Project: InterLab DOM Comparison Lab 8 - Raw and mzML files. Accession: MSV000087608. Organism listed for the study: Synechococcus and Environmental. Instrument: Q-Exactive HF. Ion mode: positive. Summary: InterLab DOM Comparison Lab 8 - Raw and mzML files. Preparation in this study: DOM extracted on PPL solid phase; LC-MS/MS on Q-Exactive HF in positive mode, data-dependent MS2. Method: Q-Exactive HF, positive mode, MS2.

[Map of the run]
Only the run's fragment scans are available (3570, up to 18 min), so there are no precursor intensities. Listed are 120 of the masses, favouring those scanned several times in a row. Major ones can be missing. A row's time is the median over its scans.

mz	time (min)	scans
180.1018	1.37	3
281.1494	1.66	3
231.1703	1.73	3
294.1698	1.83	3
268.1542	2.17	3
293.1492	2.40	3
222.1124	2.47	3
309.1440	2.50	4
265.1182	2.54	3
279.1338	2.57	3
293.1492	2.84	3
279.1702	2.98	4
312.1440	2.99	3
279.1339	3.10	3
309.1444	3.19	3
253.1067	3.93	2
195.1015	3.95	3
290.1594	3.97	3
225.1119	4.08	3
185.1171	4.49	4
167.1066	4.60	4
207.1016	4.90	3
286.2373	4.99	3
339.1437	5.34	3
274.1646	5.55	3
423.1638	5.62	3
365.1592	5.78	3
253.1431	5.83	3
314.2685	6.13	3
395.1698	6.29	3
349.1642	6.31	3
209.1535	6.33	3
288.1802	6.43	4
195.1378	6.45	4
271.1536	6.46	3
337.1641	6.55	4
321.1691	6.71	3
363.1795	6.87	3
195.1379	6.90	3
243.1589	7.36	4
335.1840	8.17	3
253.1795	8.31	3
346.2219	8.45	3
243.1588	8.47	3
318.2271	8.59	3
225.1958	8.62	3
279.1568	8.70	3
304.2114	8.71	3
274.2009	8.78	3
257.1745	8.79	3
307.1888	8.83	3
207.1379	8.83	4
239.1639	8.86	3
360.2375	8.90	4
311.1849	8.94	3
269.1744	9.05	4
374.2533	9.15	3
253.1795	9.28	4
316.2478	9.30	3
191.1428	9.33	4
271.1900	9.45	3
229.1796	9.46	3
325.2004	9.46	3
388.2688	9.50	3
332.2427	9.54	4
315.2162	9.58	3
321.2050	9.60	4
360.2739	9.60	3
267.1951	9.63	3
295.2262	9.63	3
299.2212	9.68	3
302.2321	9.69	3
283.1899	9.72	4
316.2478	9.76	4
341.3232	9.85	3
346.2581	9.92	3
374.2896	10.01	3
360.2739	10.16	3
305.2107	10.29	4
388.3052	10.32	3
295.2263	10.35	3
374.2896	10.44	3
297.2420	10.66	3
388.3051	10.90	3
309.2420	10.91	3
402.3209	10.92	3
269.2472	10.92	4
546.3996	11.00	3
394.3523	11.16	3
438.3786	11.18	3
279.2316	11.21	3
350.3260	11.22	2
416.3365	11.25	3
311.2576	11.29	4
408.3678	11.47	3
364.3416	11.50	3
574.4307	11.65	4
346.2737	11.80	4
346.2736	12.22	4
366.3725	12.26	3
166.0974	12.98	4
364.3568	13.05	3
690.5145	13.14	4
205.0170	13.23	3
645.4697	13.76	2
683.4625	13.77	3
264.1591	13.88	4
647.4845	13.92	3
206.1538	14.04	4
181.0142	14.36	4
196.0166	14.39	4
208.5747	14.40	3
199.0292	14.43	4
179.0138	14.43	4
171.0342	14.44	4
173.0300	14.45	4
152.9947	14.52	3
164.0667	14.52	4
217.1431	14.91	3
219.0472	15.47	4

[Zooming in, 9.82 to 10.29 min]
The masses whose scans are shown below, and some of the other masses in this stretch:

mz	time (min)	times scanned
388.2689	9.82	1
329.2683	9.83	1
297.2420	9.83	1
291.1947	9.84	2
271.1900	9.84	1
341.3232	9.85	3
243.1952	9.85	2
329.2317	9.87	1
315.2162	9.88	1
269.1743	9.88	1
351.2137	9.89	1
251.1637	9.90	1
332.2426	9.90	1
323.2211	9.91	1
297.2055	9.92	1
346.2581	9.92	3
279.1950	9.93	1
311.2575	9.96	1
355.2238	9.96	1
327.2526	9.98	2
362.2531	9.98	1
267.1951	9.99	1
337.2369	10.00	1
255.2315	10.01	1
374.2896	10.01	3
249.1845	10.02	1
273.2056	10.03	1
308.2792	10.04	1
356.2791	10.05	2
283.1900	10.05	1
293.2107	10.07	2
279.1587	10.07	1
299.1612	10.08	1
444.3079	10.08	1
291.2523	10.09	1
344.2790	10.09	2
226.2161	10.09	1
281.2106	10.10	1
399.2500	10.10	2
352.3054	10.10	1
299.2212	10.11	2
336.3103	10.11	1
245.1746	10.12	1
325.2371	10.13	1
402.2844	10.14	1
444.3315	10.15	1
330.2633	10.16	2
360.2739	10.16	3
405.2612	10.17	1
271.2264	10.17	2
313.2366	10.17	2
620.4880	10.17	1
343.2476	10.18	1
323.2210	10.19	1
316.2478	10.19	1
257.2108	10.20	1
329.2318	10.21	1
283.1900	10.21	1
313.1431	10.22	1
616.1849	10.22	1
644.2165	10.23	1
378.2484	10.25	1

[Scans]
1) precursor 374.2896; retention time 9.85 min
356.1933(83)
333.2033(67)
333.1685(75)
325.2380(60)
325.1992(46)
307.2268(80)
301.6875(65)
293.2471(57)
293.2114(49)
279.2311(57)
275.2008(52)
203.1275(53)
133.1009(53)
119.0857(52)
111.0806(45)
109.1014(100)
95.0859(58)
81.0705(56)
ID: Likely formula C20H36O5 ([M+NH4]+, ion C20H40NO5+).
Peak formulas, by exact mass: m/z 81.0705 C6H9+ | m/z 95.0859 C7H11+ | m/z 109.1014 C8H13+ | m/z 111.0806 C7H11O+ | m/z 119.0857 C9H11+ | m/z 133.1009 C10H13+ | m/z 203.1275 C10H19O4+ | m/z 275.2008 C18H27O2+ | m/z 293.2114 C18H29O3+ | m/z 293.2471 C19H33O2+ | m/z 307.2268 C19H31O3+ | m/z 325.2380 C19H33O4+

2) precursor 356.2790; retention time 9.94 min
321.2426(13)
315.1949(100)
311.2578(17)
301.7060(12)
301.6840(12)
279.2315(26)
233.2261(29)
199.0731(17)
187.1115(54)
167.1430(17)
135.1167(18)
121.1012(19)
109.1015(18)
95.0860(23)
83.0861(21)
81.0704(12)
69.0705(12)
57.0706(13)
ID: Likely formula C20H34O4 ([M+NH4]+, ion C20H38NO4+).
Peak formulas, by exact mass: m/z 57.0706 C4H9+ | m/z 69.0705 C5H9+ | m/z 81.0704 C6H9+ | m/z 83.0861 C6H11+ | m/z 95.0860 C7H11+ | m/z 109.1015 C8H13+ | m/z 121.1012 C9H13+ | m/z 135.1167 C10H15+ | m/z 167.1430 C11H19O+ | m/z 187.1115 C13H15O+ | m/z 233.2261 C17H29+ | m/z 279.2315 C18H31O2+ | m/z 311.2578 C19H35O3+ | m/z 321.2426 C20H33O3+

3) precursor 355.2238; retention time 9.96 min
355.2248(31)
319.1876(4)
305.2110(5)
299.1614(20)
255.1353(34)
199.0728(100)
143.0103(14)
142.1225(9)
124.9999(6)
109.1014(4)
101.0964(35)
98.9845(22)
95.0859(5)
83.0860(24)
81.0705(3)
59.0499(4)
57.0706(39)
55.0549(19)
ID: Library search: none. No confident formula. Mass differences fit C4H8 to 299.1614. Low-mass fragments fit 142.1225 C8H16NO+, 101.0964 C6H13O+, 83.0860 C6H11+.

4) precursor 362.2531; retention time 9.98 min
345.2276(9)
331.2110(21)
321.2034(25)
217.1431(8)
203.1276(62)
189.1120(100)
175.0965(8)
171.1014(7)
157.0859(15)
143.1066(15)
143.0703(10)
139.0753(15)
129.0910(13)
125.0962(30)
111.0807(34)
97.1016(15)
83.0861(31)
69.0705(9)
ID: Likely formula C18H32O6 ([M+NH4]+, ion C18H36NO6+).
Peak formulas, by exact mass: m/z 69.0705 C5H9+ | m/z 83.0861 C6H11+ | m/z 97.1016 C7H13+ | m/z 111.0807 C7H11O+ | m/z 125.0962 C8H13O+ | m/z 129.0910 C7H13O2+ | m/z 139.0753 C8H11O2+ | m/z 143.0703 C7H11O3+ | m/z 143.1066 C8H15O2+ | m/z 157.0859 C8H13O3+ | m/z 171.1014 C9H15O3+ | m/z 175.0965 C8H15O4+ | m/z 189.1120 C9H17O4+ | m/z 203.1276 C10H19O4+ | m/z 217.1431 C11H21O4+ | m/z 331.2110 C17H31O6+ | m/z 345.2276 C18H33O6+

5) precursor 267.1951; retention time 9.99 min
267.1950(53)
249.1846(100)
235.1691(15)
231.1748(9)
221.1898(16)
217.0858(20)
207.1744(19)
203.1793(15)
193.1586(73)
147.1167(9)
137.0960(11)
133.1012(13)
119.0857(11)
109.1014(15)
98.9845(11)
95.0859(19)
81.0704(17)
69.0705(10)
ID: Ion formula C16H27O3+; adduct and structure open. Possibly formed in the source.
Peak formulas, by exact mass: m/z 69.0705 C5H9+ | m/z 81.0704 C6H9+ | m/z 95.0859 C7H11+ | m/z 109.1014 C8H13+ | m/z 119.0857 C9H11+ | m/z 133.1012 C10H13+ | m/z 137.0960 C9H13O+ | m/z 147.1167 C11H15+ | m/z 193.1586 C13H21O+ | m/z 203.1793 C15H23+ | m/z 207.1744 C14H23O+ | m/z 221.1898 C15H25O+ | m/z 231.1748 C16H23O+ | m/z 235.1691 C15H23O2+ | m/z 249.1846 C16H25O2+ | m/z 267.1950 precursor

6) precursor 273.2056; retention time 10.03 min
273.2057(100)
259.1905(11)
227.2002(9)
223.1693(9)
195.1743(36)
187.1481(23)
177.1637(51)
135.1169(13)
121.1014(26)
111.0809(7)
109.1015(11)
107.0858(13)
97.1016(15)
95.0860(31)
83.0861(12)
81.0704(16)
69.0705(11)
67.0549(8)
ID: [M+H]+ of C15H28O4; a weak lead is 14-methoxy-14-oxotetradecanoic acid, COC(=O)CCCCCCCCCCCCC(=O)O or something close to it.
Peak formulas, by exact mass: m/z 67.0549 C5H7+ | m/z 69.0705 C5H9+ | m/z 81.0704 C6H9+ | m/z 83.0861 C6H11+ | m/z 95.0860 C7H11+ | m/z 97.1016 C7H13+ | m/z 107.0858 C8H11+ | m/z 109.1015 C8H13+ | m/z 111.0809 C7H11O+ | m/z 121.1014 C9H13+ | m/z 135.1169 C10H15+ | m/z 177.1637 C13H21+ | m/z 187.1481 C14H19+ | m/z 195.1743 C13H23O+ | m/z 223.1693 C14H23O2+ | m/z 227.2002 C14H27O2+ | m/z 259.1905 C14H27O4+ | m/z 273.2057 precursor
Possible structures for C15H28O4 [M+H]+ (probability): 14-methoxy-14-oxotetradecanoic acid, COC(=O)CCCCCCCCCCCCC(=O)O: 43% | Pentadecanedioic acid, O=C(O)CCCCCCCCCCCCCC(=O)O: 6% | none of these: 51%

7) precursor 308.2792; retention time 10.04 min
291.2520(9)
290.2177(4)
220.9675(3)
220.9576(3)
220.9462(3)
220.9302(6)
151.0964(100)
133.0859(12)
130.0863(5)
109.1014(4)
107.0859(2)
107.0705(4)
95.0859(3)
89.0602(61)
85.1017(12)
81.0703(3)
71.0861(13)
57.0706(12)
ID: [M+NH4]+ of C16H34O4; a weak lead is 2-[2-(2-decoxyethoxy)ethoxy]ethanol, CCCCCCCCCCOCCOCCOCCO or something close to it.
Peak formulas, by exact mass: m/z 57.0706 C4H9+ | m/z 71.0861 C5H11+ | m/z 85.1017 C6H13+ | m/z 107.0705 C4H11O3+ | m/z 151.0964 C6H15O4+

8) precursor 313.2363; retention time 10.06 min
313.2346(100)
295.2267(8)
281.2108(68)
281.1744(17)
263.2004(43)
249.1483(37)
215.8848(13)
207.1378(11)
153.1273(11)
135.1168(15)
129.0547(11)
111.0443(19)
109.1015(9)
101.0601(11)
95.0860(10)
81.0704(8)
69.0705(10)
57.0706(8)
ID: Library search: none. No confident formula. Mass differences fit H2O to 295.2267, CH4O to 281.2108. Low-mass fragments fit 153.1273 C10H17O+, 135.1168 C10H15+, 129.0547 C6H9O3+, 111.0443 C6H7O2+, 109.1015 C8H13+, 101.0601 C5H9O2+, 95.0860 C7H11+, 81.0704 C6H9+.

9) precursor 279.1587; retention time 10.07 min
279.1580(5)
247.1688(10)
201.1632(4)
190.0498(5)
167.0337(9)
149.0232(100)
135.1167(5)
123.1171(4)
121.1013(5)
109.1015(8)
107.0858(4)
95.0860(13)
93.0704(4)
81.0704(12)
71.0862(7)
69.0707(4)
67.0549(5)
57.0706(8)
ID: Likely formula C16H22O4 ([M+H]+, ion C16H23O4+). Class: Benzene and substituted derivatives.
Peak formulas, by exact mass: m/z 57.0706 C4H9+ | m/z 67.0549 C5H7+ | m/z 71.0862 C5H11+ | m/z 81.0704 C6H9+ | m/z 93.0704 C7H9+ | m/z 95.0860 C7H11+ | m/z 107.0858 C8H11+ | m/z 109.1015 C8H13+ | m/z 121.1013 C9H13+ | m/z 123.1171 C9H15+ | m/z 135.1167 C10H15+ | m/z 149.0232 C8H5O3+ | m/z 167.0337 C8H7O4+ | m/z 279.1580 precursor

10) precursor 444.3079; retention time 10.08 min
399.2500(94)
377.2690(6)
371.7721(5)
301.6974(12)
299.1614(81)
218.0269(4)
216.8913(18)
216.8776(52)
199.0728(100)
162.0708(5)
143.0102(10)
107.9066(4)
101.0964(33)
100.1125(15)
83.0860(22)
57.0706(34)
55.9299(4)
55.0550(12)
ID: Likely formula C20H43O7P ([M+NH4]+, ion C20H47NO7P+).
Peak formulas, by exact mass: m/z 55.0550 C4H7+ | m/z 57.0706 C4H9+ | m/z 83.0860 C6H11+ | m/z 101.0964 C6H13O+ | m/z 143.0102 C2H8O5P+ | m/z 199.0728 C6H16O5P+ | m/z 299.1614 C12H28O6P+ | m/z 399.2500 C18H40O7P+

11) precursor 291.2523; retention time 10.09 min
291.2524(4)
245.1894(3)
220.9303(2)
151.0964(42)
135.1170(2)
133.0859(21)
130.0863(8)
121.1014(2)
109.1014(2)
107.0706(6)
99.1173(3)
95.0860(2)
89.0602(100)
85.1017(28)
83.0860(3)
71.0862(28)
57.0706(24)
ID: Comes out with scan 7, and the two masses fit one molecule, C16H34O4, as [M+NH4]+ there and [M+H]+ here. [M+H]+ of C16H34O4; probably 2-[2-(2-decoxyethoxy)ethoxy]ethanol, CCCCCCCCCCOCCOCCOCCO or a near isomer.
Peak formulas, by exact mass: m/z 57.0706 C4H9+ | m/z 71.0862 C5H11+ | m/z 85.1017 C6H13+ | m/z 107.0706 C4H11O3+ | m/z 151.0964 C6H15O4+ | m/z 291.2524 precursor

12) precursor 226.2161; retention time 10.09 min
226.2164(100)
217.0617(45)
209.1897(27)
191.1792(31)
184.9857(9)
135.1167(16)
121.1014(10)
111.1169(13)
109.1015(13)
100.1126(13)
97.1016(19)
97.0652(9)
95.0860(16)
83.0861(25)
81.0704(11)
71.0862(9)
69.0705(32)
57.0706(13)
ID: Ion formula C14H28NO+; adduct and structure open.
Peak formulas, by exact mass: m/z 57.0706 C4H9+ | m/z 69.0705 C5H9+ | m/z 71.0862 C5H11+ | m/z 81.0704 C6H9+ | m/z 83.0861 C6H11+ | m/z 95.0860 C7H11+ | m/z 97.0652 C6H9O+ | m/z 97.1016 C7H13+ | m/z 100.1126 C6H14N+ | m/z 109.1015 C8H13+ | m/z 111.1169 C8H15+ | m/z 121.1014 C9H13+ | m/z 191.1792 C14H23+ | m/z 209.1897 C14H25O+ | m/z 226.2164 precursor

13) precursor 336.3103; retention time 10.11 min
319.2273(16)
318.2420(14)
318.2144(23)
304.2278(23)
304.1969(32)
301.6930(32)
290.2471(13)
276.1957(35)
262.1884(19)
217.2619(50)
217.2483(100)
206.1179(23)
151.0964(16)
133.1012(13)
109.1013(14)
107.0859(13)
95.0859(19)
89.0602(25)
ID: Best ion formula, uncertain: C18H42NO4+. This spectrum alone may not be enough to confirm it.

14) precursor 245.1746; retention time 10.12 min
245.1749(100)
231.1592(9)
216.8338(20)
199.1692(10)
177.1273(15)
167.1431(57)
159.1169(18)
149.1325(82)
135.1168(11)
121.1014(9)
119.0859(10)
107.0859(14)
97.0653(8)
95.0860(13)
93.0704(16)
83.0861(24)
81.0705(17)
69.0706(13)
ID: Level 3: related to the [M+H]+ ion of Dodecanedioic acid, O=C(O)CCCCCCCCCCC(=O)O, with +CH2 (+14.0157 Da). Ion C13H25O4+, neutral C13H24O4. Likely change: one more CH2 (methylated form or homolog). The link is tentative.
Peak formulas, by exact mass: m/z 69.0706 C5H9+ | m/z 81.0705 C6H9+ | m/z 83.0861 C6H11+ | m/z 93.0704 C7H9+ | m/z 95.0860 C7H11+ | m/z 97.0653 C6H9O+ | m/z 107.0859 C8H11+ | m/z 121.1014 C9H13+ | m/z 135.1168 C10H15+ | m/z 149.1325 C11H17+ | m/z 159.1169 C12H15+ | m/z 167.1431 C11H19O+ | m/z 177.1273 C12H17O+ | m/z 199.1692 C12H23O2+ | m/z 231.1592 C12H23O4+ | m/z 245.1749 precursor

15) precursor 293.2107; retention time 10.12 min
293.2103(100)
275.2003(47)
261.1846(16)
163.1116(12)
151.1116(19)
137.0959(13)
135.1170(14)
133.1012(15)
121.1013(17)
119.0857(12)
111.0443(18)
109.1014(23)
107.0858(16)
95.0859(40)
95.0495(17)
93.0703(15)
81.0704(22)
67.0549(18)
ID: Ion formula C18H29O3+; adduct and structure open.
Peak formulas, by exact mass: m/z 67.0549 C5H7+ | m/z 81.0704 C6H9+ | m/z 93.0703 C7H9+ | m/z 95.0495 C6H7O+ | m/z 95.0859 C7H11+ | m/z 107.0858 C8H11+ | m/z 109.1014 C8H13+ | m/z 111.0443 C6H7O2+ | m/z 119.0857 C9H11+ | m/z 121.1013 C9H13+ | m/z 133.1012 C10H13+ | m/z 135.1170 C10H15+ | m/z 137.0959 C9H13O+ | m/z 151.1116 C10H15O+ | m/z 163.1116 C11H15O+ | m/z 261.1846 C17H25O2+ | m/z 275.2003 C18H27O2+ | m/z 293.2103 precursor

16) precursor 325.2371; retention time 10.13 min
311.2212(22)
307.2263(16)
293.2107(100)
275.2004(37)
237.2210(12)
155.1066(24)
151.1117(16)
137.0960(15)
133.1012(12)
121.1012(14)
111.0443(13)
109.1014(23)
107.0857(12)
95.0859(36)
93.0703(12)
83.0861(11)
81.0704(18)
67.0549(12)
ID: Ion formula C19H33O4+; adduct and structure open.
Peak formulas, by exact mass: m/z 67.0549 C5H7+ | m/z 81.0704 C6H9+ | m/z 83.0861 C6H11+ | m/z 93.0703 C7H9+ | m/z 95.0859 C7H11+ | m/z 107.0857 C8H11+ | m/z 109.1014 C8H13+ | m/z 111.0443 C6H7O2+ | m/z 121.1012 C9H13+ | m/z 133.1012 C10H13+ | m/z 137.0960 C9H13O+ | m/z 151.1117 C10H15O+ | m/z 155.1066 C9H15O2+ | m/z 237.2210 C16H29O+ | m/z 275.2004 C18H27O2+ | m/z 293.2107 C18H29O3+ | m/z 307.2263 C19H31O3+ | m/z 311.2212 C18H31O4+

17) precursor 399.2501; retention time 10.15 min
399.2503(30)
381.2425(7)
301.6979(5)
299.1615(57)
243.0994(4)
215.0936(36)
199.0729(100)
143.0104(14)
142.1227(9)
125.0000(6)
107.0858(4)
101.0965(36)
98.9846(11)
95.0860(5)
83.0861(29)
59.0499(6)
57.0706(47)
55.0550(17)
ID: [M+H]+ of C18H39O7P: Tri(butoxyethyl)phosphate, CCCCOCCOP(=O)(OCCOCCCC)OCCOCCCC.
Peak formulas, by exact mass: m/z 55.0550 C4H7+ | m/z 57.0706 C4H9+ | m/z 59.0499 C3H7O+ | m/z 83.0861 C6H11+ | m/z 95.0860 C7H11+ | m/z 98.9846 H4O4P+ | m/z 101.0965 C6H13O+ | m/z 107.0858 C8H11+ | m/z 125.0000 C2H6O4P+ | m/z 143.0104 C2H8O5P+ | m/z 199.0729 C6H16O5P+ | m/z 243.0994 C8H20O6P+ | m/z 299.1615 C12H28O6P+ | m/z 399.2503 precursor
Possible structures for C18H39O7P [M+H]+ (probability): Tri(butoxyethyl)phosphate, CCCCOCCOP(=O)(OCCOCCCC)OCCOCCCC: 94% | none of these: 6%

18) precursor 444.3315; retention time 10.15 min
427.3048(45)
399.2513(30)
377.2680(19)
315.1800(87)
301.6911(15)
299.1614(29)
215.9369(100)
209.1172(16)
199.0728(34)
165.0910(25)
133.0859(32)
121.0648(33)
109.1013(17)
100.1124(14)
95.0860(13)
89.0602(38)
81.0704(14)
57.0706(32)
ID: Likely formula C24H42O6 ([M+NH4]+, ion C24H46NO6+).
Peak formulas, by exact mass: m/z 57.0706 C4H9+ | m/z 81.0704 C6H9+ | m/z 95.0860 C7H11+ | m/z 109.1013 C8H13+ | m/z 121.0648 C8H9O+ | m/z 165.0910 C10H13O2+ | m/z 209.1172 C12H17O3+ | m/z 315.1800 C16H27O6+ | m/z 427.3048 C24H43O6+
Possible structures for C24H42O6 [M+NH4]+ (probability): CC(C)(C)CC(C)(C)c1ccc(OCCOCCOCCOCCOCCO)cc1: 40% | none of these: 60%

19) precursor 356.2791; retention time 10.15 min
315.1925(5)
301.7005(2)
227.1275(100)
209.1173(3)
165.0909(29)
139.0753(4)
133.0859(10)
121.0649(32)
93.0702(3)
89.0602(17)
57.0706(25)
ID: Likely CC(C)(C)CC(C)(C)c1ccc(OCCOCCOCCO)cc1 (C20H34O4, [M+NH4]+).
Peak formulas, by exact mass: m/z 57.0706 C4H9+ | m/z 121.0649 C8H9O+ | m/z 139.0753 C8H11O2+ | m/z 165.0909 C10H13O2+ | m/z 227.1275 C12H19O4+
Possible structures for C20H34O4 [M+NH4]+ (probability): CC(C)(C)CC(C)(C)c1ccc(OCCOCCOCCO)cc1: 73% | none of these: 27%

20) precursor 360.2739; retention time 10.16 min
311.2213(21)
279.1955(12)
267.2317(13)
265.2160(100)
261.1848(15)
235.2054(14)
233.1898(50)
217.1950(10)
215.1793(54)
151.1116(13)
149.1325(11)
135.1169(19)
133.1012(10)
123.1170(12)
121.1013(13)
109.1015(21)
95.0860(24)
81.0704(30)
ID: Ion formula C19H38NO5+; adduct and structure open.
Peak formulas, by exact mass: m/z 81.0704 C6H9+ | m/z 95.0860 C7H11+ | m/z 109.1015 C8H13+ | m/z 121.1013 C9H13+ | m/z 123.1170 C9H15+ | m/z 133.1012 C10H13+ | m/z 135.1169 C10H15+ | m/z 149.1325 C11H17+ | m/z 151.1116 C10H15O+ | m/z 215.1793 C16H23+ | m/z 217.1950 C16H25+ | m/z 233.1898 C16H25O+ | m/z 235.2054 C16H27O+ | m/z 261.1848 C17H25O2+ | m/z 265.2160 C17H29O2+ | m/z 267.2317 C17H31O2+ | m/z 279.1955 C17H27O3+ | m/z 311.2213 C18H31O4+

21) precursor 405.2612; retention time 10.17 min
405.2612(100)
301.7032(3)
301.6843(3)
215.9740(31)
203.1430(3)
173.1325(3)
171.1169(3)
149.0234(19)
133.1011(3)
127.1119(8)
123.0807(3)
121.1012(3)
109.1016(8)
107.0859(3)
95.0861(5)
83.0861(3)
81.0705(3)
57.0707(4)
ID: Ion formula C22H38NaO5+; adduct and structure open. Another ion of the same compound would help confirm this.
Peak formulas, by exact mass: m/z 57.0707 C4H9+ | m/z 81.0705 C6H9+ | m/z 83.0861 C6H11+ | m/z 95.0861 C7H11+ | m/z 107.0859 C8H11+ | m/z 109.1016 C8H13+ | m/z 121.1012 C9H13+ | m/z 123.0807 C8H11O+ | m/z 127.1119 C8H15O+ | m/z 133.1011 C10H13+ | m/z 149.0234 C8H5O3+ | m/z 171.1169 C13H15+ | m/z 173.1325 C13H17+ | m/z 203.1430 C14H19O+ | m/z 405.2612 precursor

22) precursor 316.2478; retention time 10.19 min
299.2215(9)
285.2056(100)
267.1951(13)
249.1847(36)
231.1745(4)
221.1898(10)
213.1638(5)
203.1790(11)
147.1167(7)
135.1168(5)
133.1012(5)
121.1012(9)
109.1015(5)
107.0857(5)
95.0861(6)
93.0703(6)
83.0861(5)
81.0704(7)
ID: Ion formula C17H34NO4+; adduct and structure open.
Peak formulas, by exact mass: m/z 81.0704 C6H9+ | m/z 83.0861 C6H11+ | m/z 93.0703 C7H9+ | m/z 95.0861 C7H11+ | m/z 107.0857 C8H11+ | m/z 109.1015 C8H13+ | m/z 121.1012 C9H13+ | m/z 133.1012 C10H13+ | m/z 135.1168 C10H15+ | m/z 147.1167 C11H15+ | m/z 203.1790 C15H23+ | m/z 213.1638 C16H21+ | m/z 221.1898 C15H25O+ | m/z 231.1745 C16H23O+ | m/z 249.1847 C16H25O2+ | m/z 267.1951 C16H27O3+ | m/z 285.2056 C16H29O4+ | m/z 299.2215 C17H31O4+

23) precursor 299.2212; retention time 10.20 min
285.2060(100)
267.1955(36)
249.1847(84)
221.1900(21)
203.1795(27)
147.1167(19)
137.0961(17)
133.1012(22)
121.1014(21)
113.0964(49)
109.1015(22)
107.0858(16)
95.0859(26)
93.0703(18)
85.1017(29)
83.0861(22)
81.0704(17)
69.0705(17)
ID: Likely formula C17H30O4 ([M+H]+, ion C17H31O4+).
Peak formulas, by exact mass: m/z 69.0705 C5H9+ | m/z 81.0704 C6H9+ | m/z 83.0861 C6H11+ | m/z 85.1017 C6H13+ | m/z 93.0703 C7H9+ | m/z 95.0859 C7H11+ | m/z 107.0858 C8H11+ | m/z 109.1015 C8H13+ | m/z 113.0964 C7H13O+ | m/z 121.1014 C9H13+ | m/z 133.1012 C10H13+ | m/z 137.0961 C9H13O+ | m/z 147.1167 C11H15+ | m/z 203.1795 C15H23+ | m/z 221.1900 C15H25O+ | m/z 249.1847 C16H25O2+ | m/z 267.1955 C16H27O3+ | m/z 285.2060 C16H29O4+

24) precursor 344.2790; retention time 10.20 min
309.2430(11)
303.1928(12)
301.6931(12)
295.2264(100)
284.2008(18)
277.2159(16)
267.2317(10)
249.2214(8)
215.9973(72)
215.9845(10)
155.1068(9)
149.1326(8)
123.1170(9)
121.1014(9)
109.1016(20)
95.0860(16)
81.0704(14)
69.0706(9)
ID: Likely formula C19H34O4 ([M+NH4]+, ion C19H38NO4+).
Peak formulas, by exact mass: m/z 69.0706 C5H9+ | m/z 81.0704 C6H9+ | m/z 95.0860 C7H11+ | m/z 109.1016 C8H13+ | m/z 121.1014 C9H13+ | m/z 123.1170 C9H15+ | m/z 149.1326 C11H17+ | m/z 155.1068 C9H15O2+ | m/z 249.2214 C17H29O+ | m/z 267.2317 C17H31O2+ | m/z 277.2159 C18H29O2+ | m/z 295.2264 C18H31O3+ | m/z 309.2430 C19H33O3+

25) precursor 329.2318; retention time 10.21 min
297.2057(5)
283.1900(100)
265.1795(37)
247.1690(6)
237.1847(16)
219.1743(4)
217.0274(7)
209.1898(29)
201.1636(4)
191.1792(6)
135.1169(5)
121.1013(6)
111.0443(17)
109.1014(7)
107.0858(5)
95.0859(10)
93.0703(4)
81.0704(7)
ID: Likely formula C18H32O5 ([M+H]+, ion C18H33O5+).
Peak formulas, by exact mass: m/z 81.0704 C6H9+ | m/z 93.0703 C7H9+ | m/z 95.0859 C7H11+ | m/z 107.0858 C8H11+ | m/z 109.1014 C8H13+ | m/z 111.0443 C6H7O2+ | m/z 121.1013 C9H13+ | m/z 135.1169 C10H15+ | m/z 191.1792 C14H23+ | m/z 201.1636 C15H21+ | m/z 209.1898 C14H25O+ | m/z 219.1743 C15H23O+ | m/z 237.1847 C15H25O2+ | m/z 247.1690 C16H23O2+ | m/z 265.1795 C16H25O3+ | m/z 283.1900 C16H27O4+ | m/z 297.2057 C17H29O4+

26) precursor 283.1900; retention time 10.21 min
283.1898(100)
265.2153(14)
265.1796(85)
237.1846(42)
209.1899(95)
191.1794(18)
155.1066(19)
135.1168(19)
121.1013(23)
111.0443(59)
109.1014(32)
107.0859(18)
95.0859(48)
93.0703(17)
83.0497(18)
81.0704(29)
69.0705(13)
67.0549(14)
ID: Ion formula C16H27O4+; adduct and structure open.
Peak formulas, by exact mass: m/z 67.0549 C5H7+ | m/z 69.0705 C5H9+ | m/z 81.0704 C6H9+ | m/z 83.0497 C5H7O+ | m/z 93.0703 C7H9+ | m/z 95.0859 C7H11+ | m/z 107.0859 C8H11+ | m/z 109.1014 C8H13+ | m/z 111.0443 C6H7O2+ | m/z 121.1013 C9H13+ | m/z 135.1168 C10H15+ | m/z 155.1066 C9H15O2+ | m/z 191.1794 C14H23+ | m/z 209.1899 C14H25O+ | m/z 237.1846 C15H25O2+ | m/z 265.1796 C16H25O3+ | m/z 283.1898 precursor

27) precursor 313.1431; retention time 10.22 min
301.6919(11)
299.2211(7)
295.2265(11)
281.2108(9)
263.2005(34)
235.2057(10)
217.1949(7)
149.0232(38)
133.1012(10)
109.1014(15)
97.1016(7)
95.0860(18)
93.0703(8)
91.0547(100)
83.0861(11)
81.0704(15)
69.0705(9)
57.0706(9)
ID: [M+H]+ of C19H20O4; a weak lead is Benzyl butyl phthalate, CCCCOC(=O)c1ccccc1C(=O)OCc1ccccc1 or something close to it.
Peak formulas, by exact mass: m/z 57.0706 C4H9+ | m/z 69.0705 C5H9+ | m/z 81.0704 C6H9+ | m/z 83.0861 C6H11+ | m/z 91.0547 C7H7+ | m/z 93.0703 C7H9+ | m/z 95.0860 C7H11+ | m/z 97.1016 C7H13+ | m/z 109.1014 C8H13+ | m/z 133.1012 C10H13+ | m/z 149.0232 C8H5O3+
Possible structures for C19H20O4 [M+H]+ (probability): Benzyl butyl phthalate, CCCCOC(=O)c1ccccc1C(=O)OCc1ccccc1: 12% | none of these: 88%

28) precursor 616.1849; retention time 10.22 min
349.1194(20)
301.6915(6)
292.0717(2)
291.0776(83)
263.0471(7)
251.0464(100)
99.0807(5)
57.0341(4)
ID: [M+NH4]+ of C30H32O9P2; a weak lead is CC(COP(=O)(Oc1ccccc1)Oc1ccccc1)OC(C)COP(=O)(Oc1ccccc1)Oc1ccccc1 or something close to it.
Peak formulas, by exact mass: m/z 57.0341 C3H5O+ | m/z 99.0807 C6H11O+ | m/z 251.0464 C12H12O4P+ | m/z 263.0471 C13H12O4P+ | m/z 291.0776 C15H16O4P+ | m/z 349.1194 C18H22O5P+
Possible structures for C30H32O9P2 [M+NH4]+ (probability): CC(COP(=O)(Oc1ccccc1)Oc1ccccc1)OC(C)COP(=O)(Oc1ccccc1)Oc1ccccc1: 11% | O=P(OCCCOCCCOP(=O)(Oc1ccccc1)Oc1ccccc1)(Oc1ccccc1)Oc1ccccc1 (in silico): 8% | CC(COCC(C)OP(=O)(Oc1ccccc1)Oc1ccccc1)OP(=O)(Oc1ccccc1)Oc1ccccc1 (in silico): 7% | none of these: 74%

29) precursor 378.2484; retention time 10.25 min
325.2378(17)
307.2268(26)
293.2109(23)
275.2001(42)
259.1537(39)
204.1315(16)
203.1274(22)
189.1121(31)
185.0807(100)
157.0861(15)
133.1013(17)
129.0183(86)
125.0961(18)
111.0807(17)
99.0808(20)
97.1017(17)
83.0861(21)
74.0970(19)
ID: [M+NH4]+ of C18H32O7; best candidate, uncertain: Tributyl citrate, CCCCOC(=O)CC(O)(CC(=O)OCCCC)C(=O)OCCCC.
Peak formulas, by exact mass: m/z 83.0861 C6H11+ | m/z 97.1017 C7H13+ | m/z 99.0808 C6H11O+ | m/z 111.0807 C7H11O+ | m/z 125.0961 C8H13O+ | m/z 129.0183 C5H5O4+ | m/z 133.1013 C10H13+ | m/z 157.0861 C8H13O3+ | m/z 185.0807 C9H13O4+ | m/z 189.1121 C9H17O4+ | m/z 203.1274 C10H19O4+ | m/z 259.1537 C13H23O5+
Possible structures for C18H32O7 [M+NH4]+ (probability): Tributyl citrate, CCCCOC(=O)CC(O)(CC(=O)OCCCC)C(=O)OCCCC: 61% | tris(2-methylpropyl) 2-hydroxypropane-1,2,3-tricarboxylate, CC(C)COC(=O)CC(O)(CC(=O)OCC(C)C)C(=O)OCC(C)C: 5% | none of these: 34%

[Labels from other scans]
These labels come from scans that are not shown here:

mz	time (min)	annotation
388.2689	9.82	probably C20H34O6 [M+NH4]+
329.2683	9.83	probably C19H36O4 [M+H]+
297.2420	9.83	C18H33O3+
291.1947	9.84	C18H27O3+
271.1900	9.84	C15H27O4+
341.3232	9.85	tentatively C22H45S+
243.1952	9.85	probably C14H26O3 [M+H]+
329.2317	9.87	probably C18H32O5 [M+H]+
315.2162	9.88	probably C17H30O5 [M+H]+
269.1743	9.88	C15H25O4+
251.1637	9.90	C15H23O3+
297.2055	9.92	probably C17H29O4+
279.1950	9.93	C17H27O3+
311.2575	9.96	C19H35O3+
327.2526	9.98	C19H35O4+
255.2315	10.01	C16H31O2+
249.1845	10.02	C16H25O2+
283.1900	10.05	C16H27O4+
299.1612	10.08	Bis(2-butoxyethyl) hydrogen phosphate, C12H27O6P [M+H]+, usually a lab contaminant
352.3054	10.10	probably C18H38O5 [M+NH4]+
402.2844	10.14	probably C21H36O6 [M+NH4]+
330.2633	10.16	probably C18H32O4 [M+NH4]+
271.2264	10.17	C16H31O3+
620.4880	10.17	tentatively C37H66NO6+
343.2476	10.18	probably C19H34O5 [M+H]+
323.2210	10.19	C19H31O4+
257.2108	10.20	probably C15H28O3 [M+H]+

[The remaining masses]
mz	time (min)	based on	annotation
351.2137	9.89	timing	probably [M+Na]+ of the molecule that gives 329.2317 (C18H32O5)
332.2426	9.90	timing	probably [M+NH4]+ of the molecule that gives 315.2162 (C17H30O5)
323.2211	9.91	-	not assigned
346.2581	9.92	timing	probably [M+NH4]+ of the molecule that gives 329.2317 (C18H32O5)
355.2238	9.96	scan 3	not assigned
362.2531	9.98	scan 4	probably C18H32O6 [M+NH4]+
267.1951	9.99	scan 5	C16H27O3+
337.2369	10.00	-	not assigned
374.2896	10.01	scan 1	probably C20H36O5 [M+NH4]+
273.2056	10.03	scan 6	tentatively 14-methoxy-14-oxotetradecanoic acid or an isomer, C15H28O4 [M+H]+
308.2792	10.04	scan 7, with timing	probably [M+NH4]+ of the molecule that gives 291.2523 (likely 2-[2-(2-decoxyethoxy)ethoxy]ethanol or an isomer), usually a lab contaminant
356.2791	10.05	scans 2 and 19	likely CC(C)(C)CC(C)(C)c1ccc(OCCOCCOCCO)cc1, C20H34O4 [M+NH4]+, usually a lab contaminant
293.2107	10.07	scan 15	C18H29O3+
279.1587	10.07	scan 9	probably C16H22O4 [M+H]+
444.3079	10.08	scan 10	probably C20H43O7P [M+NH4]+
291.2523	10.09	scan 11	likely 2-[2-(2-decoxyethoxy)ethoxy]ethanol or an isomer, C16H34O4 [M+H]+, usually a lab contaminant
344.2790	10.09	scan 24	probably C19H34O4 [M+NH4]+
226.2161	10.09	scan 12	C14H28NO+
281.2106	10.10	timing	probably [M+H-H2O]+ of the molecule that gives 299.2212 (C17H30O4)
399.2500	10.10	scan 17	Tri(butoxyethyl)phosphate, C18H39O7P [M+H]+, usually a lab contaminant
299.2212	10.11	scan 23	probably C17H30O4 [M+H]+
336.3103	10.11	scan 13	tentatively C18H42NO4+, in a PEG-type series, so probably a contaminant
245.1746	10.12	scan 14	probably C13H24O4 [M+H]+
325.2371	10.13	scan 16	C19H33O4+
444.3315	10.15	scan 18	probably C24H42O6 [M+NH4]+
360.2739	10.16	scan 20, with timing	probably [M+NH4]+ of the molecule that gives 343.2476 (C19H34O5)
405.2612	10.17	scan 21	probably C22H38NaO5+
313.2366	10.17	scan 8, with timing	probably [M+H]+ of the molecule that gives 330.2633 (C18H32O4)
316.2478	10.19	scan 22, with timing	probably [M+NH4]+ of the molecule that gives 299.2212 (C17H30O4)
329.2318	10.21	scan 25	probably C18H32O5 [M+H]+
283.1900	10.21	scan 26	C16H27O4+
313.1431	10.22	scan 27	tentatively Benzyl butyl phthalate or an isomer, C19H20O4 [M+H]+, usually a lab contaminant
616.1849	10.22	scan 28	tentatively CC(COP(=O)(Oc1ccccc1)Oc1ccccc1)OC(C)COP(=O)(Oc1ccccc1)Oc1ccccc1 or an isomer, C30H32O9P2 [M+NH4]+, usually a lab contaminant
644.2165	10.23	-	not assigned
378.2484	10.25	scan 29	tentatively Tributyl citrate, C18H32O7 [M+NH4]+, usually a lab contaminant

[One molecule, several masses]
- At 9.87 min, 3 masses probably come from one molecule, C18H32O5: 329.2317 [M+H]+, 351.2137 [M+Na]+ and 346.2581 [M+NH4]+.
- At 9.88 min, 2 masses probably come from one molecule, C17H30O5: 315.2162 [M+H]+ and 332.2426 [M+NH4]+.
- At 10.09 min, 2 masses probably come from one molecule, likely 2-[2-(2-decoxyethoxy)ethoxy]ethanol or an isomer (C16H34O4), usually a lab contaminant: 291.2523 [M+H]+ and 308.2792 [M+NH4]+.
- At 10.11 min, 3 masses probably come from one molecule, C17H30O4: 299.2212 [M+H]+, 316.2478 [M+NH4]+ and 281.2106 [M+H-H2O]+.
- At 10.16 min, 2 masses probably come from one molecule, C18H32O4: 330.2633 [M+NH4]+ and 313.2366 [M+H]+.
- At 10.18 min, 2 masses probably come from one molecule, C19H34O5: 343.2476 [M+H]+ and 360.2739 [M+NH4]+.